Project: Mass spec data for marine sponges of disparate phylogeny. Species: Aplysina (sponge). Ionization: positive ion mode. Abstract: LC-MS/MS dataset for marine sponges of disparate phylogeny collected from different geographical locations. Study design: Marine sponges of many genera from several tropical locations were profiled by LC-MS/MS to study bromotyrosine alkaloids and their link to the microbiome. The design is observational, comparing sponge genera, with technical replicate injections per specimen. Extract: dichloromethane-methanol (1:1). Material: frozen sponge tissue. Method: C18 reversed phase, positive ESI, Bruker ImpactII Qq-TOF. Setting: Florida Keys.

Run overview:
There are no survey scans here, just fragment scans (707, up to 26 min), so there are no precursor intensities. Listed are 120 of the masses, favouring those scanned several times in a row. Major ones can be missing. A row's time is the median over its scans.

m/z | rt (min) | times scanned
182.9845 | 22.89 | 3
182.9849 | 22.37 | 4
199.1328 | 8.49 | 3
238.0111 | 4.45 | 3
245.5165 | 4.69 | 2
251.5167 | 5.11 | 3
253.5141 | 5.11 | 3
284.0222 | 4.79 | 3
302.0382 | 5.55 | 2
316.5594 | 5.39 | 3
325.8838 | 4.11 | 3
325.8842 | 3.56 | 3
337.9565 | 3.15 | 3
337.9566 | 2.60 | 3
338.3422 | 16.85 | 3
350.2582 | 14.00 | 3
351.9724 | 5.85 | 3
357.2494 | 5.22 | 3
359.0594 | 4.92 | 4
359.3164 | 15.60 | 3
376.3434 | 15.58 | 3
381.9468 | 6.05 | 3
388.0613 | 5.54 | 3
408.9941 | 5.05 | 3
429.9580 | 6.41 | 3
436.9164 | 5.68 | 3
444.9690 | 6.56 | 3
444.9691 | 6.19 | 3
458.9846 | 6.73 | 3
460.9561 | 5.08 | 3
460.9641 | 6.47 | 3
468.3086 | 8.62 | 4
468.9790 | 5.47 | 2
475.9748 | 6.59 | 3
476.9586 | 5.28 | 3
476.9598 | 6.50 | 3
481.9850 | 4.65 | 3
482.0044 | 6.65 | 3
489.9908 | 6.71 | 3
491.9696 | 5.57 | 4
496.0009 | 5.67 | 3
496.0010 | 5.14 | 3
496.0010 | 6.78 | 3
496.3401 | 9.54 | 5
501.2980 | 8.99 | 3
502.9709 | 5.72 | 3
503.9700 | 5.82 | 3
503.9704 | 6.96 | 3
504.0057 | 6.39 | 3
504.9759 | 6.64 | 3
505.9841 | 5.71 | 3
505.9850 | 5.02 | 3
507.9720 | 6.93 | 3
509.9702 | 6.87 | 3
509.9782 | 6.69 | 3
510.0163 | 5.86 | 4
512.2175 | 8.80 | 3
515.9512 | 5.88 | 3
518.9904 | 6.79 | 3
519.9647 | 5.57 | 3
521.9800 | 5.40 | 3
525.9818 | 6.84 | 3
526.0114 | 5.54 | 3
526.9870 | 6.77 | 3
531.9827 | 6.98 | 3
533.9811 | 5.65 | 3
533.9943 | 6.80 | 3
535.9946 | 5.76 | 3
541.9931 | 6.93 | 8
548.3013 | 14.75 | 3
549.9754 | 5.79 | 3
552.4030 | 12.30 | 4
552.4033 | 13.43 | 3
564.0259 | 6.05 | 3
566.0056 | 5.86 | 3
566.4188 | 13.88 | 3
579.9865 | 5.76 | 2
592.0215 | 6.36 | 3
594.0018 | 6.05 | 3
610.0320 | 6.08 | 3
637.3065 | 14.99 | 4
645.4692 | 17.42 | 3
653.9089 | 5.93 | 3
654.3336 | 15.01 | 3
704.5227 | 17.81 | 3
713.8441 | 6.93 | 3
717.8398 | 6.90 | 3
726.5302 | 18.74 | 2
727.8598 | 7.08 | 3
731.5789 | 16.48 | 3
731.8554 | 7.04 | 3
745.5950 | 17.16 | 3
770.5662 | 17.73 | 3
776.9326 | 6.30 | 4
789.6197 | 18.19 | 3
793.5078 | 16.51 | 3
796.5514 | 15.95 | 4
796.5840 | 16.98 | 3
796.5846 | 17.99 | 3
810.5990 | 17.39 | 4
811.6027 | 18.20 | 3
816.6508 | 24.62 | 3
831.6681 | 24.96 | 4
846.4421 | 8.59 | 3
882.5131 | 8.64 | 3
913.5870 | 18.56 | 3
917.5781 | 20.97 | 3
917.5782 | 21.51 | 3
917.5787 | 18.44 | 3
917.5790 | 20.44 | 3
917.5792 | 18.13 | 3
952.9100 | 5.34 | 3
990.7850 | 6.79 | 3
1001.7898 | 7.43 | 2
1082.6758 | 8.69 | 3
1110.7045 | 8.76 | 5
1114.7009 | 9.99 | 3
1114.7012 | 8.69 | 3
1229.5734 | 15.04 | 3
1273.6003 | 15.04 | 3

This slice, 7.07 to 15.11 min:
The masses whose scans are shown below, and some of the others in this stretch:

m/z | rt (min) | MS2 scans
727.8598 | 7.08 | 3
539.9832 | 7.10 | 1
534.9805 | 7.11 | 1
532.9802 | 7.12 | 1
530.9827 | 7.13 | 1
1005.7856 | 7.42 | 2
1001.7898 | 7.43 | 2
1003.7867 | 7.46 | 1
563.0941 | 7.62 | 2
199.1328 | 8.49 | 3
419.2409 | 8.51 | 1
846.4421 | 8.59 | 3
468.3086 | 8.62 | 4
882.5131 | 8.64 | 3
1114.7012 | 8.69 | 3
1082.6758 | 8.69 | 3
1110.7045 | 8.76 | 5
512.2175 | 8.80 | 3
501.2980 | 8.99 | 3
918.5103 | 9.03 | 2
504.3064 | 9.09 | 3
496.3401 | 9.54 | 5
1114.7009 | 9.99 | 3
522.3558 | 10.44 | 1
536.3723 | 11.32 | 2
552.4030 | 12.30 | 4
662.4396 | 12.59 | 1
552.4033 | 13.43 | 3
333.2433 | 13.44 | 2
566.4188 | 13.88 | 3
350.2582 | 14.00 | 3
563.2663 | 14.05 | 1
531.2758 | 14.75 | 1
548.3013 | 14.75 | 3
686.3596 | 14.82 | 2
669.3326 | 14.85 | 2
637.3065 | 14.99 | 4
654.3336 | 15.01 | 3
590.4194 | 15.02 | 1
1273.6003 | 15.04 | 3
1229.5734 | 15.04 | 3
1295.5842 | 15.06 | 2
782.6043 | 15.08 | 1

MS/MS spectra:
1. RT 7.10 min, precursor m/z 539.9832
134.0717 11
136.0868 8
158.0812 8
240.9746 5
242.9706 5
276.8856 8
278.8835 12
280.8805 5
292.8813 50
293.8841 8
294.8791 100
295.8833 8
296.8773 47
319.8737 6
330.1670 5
Likely inorganic or metal-containing ion.

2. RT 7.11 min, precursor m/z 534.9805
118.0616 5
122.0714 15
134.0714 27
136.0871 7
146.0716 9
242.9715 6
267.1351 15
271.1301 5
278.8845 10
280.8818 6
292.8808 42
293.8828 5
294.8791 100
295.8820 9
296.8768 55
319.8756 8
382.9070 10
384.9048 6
Likely inorganic or metal-containing ion.

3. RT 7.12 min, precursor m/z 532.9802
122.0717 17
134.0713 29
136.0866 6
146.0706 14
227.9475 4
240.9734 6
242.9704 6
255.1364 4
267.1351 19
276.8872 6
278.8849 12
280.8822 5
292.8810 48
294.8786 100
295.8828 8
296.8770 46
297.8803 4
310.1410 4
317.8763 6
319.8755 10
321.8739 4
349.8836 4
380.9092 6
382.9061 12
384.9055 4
Likely inorganic or metal-containing ion.

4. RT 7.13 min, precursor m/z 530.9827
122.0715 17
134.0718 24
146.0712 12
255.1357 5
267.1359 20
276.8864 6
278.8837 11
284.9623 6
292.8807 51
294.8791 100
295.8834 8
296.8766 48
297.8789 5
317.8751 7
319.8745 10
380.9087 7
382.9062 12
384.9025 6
Likely inorganic or metal-containing ion.

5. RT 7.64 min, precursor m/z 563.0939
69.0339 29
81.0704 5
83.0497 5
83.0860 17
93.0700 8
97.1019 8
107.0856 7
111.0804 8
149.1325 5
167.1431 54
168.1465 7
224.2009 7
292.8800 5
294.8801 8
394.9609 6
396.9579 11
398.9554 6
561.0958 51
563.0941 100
Low-mass fragments fit 167.1431 C11H19O+, 97.1019 C7H13+, 93.0700 C7H9+, 83.0860 C6H11+, 69.0339 C4H5O+.

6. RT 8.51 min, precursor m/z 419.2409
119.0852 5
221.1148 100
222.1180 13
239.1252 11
Fragment formulas: 239.1252 C11H20NaO4+, 221.1148 C11H18NaO3+, 119.0852 C9H11+. The ion is C22H36NaO6+.

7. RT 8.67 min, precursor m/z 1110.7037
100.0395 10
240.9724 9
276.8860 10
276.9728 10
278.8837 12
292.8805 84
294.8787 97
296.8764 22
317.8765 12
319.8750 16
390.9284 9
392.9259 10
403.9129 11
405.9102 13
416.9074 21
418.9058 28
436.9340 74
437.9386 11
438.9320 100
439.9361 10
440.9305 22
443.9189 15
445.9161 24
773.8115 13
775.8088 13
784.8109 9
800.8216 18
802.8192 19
Low-mass fragments fit 100.0395 C4H6NO2+.

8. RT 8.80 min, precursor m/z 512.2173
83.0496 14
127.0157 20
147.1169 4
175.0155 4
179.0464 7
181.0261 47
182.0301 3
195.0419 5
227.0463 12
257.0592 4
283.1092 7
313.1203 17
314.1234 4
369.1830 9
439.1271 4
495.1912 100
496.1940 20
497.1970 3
Precursor loses NH3 to 495.1912. Tentative composition C24H31N7O4P+. Another ion of the same compound would help confirm this.

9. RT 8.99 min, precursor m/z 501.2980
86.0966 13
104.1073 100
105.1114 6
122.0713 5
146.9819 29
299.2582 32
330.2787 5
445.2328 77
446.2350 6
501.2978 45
Low-mass fragments fit 104.1073 C5H14NO+, 86.0966 C5H12N+.

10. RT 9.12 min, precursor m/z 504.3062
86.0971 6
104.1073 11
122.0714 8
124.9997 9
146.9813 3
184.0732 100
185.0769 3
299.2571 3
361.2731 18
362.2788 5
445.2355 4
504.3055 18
Assigned ions: 361.2731 C23H37O3+, 184.0732 C5H15NO4P+. A weak lead: LPC 17:3, C25H46NO7P, [M+H]+.

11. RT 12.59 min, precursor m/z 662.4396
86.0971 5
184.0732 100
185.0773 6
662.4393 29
Fragments: 184.0732 C5H15NO4P+, 86.0971 C5H12N+. Probably PS O-28:2, C34H64NO9P, as [M+H]+.

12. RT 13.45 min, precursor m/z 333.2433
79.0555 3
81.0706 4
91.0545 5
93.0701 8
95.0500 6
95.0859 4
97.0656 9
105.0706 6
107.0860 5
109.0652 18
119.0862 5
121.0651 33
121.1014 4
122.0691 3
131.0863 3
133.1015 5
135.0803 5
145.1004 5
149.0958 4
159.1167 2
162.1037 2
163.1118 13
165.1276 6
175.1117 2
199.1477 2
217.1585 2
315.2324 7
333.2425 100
Peaks explained: 163.1118 C11H15O+, 121.0651 C8H9O+, 109.0652 C7H9O+. Level 3: related to the [M+H]+ ion of 4-Androsten-11beta-ol-3,17-dione, CC12CC(O)C3C(CCC4=CC(=O)CCC43C)C1CCC2=O, with +C2H6 (+30.0470 Da). Likely C21H32O3, observed as [M+H]+. The formula is firmer than the structure.

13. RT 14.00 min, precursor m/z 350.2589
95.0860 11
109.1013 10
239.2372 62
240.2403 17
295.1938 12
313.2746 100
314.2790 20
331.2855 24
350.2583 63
Low-mass fragments fit 109.1013 C8H13+, 95.0860 C7H11+.

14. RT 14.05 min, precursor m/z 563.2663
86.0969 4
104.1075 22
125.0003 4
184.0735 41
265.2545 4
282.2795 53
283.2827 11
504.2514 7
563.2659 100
Low-mass fragments fit 104.1075 C5H14NO+, 86.0969 C5H12N+.

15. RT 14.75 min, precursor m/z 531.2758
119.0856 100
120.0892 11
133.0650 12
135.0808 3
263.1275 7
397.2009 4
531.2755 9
Tentative composition C33H39O6+. Another ion of the same compound would help confirm this.

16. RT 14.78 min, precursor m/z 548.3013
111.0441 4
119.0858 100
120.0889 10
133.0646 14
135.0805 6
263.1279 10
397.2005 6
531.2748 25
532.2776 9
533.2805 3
Precursor loses NH3 to 531.2748. C33H42NO6+; most likely C33H38O6 as [M+NH4]+. No structure assigned. A better scan would help confirm this.

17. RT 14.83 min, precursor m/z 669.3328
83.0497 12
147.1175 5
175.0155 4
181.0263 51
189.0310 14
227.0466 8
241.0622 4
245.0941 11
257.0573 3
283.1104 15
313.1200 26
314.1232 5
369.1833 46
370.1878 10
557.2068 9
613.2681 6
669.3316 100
Tentative composition C34H55O9P2+.

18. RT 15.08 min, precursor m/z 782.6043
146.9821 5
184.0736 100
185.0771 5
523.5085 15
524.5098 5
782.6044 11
Fragments: 523.5085 C34H67O3+, 184.0736 C5H15NO4P+. Tentative composition C45H85NO7P+.

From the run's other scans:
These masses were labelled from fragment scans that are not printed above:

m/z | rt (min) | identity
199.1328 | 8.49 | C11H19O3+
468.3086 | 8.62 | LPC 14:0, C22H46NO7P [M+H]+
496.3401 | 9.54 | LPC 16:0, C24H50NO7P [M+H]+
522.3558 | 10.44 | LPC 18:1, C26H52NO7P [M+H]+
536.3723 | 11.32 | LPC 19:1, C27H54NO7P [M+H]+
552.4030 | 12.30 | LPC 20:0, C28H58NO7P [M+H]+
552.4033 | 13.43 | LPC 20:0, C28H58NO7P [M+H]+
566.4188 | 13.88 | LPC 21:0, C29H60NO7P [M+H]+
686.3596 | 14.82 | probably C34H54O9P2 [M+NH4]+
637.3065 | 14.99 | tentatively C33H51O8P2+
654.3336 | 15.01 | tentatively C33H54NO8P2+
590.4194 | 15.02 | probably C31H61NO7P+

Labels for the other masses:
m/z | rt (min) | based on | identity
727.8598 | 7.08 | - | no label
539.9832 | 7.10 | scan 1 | probably an inorganic or metal-containing ion
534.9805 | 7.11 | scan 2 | probably an inorganic or metal-containing ion
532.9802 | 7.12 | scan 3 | probably an inorganic or metal-containing ion
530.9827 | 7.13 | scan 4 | probably an inorganic or metal-containing ion
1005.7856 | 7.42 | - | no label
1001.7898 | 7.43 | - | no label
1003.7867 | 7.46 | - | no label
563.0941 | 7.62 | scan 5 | no label
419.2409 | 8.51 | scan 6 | C22H36NaO6+
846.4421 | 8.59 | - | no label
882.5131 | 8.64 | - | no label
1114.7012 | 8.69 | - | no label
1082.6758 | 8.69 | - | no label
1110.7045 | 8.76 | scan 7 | no label
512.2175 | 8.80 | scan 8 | tentatively C24H31N7O4P+
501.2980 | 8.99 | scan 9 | no label
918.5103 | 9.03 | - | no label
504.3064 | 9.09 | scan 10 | tentatively LPC 17:3, C25H46NO7P [M+H]+
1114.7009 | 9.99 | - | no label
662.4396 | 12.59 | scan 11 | likely PS O-28:2, C34H64NO9P [M+H]+
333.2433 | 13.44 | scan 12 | probably C21H32O3 [M+H]+
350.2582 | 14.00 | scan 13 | no label
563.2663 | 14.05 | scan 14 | no label
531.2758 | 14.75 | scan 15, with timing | probably [M+H]+ of the molecule that gives 548.3013 (C33H38O6)
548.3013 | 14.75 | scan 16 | probably C33H38O6 [M+NH4]+
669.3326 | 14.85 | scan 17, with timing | probably [M+H]+ of the molecule that gives 686.3596 (C34H54O9P2)
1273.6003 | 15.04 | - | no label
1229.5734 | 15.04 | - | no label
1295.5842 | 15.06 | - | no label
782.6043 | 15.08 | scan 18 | tentatively C45H85NO7P+

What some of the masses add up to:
- At 14.75 min, 2 masses probably come from one molecule, C33H38O6: 548.3013 [M+NH4]+ and 531.2758 [M+H]+.
- At 14.82 min, 2 masses probably come from one molecule, C34H54O9P2: 686.3596 [M+NH4]+ and 669.3326 [M+H]+.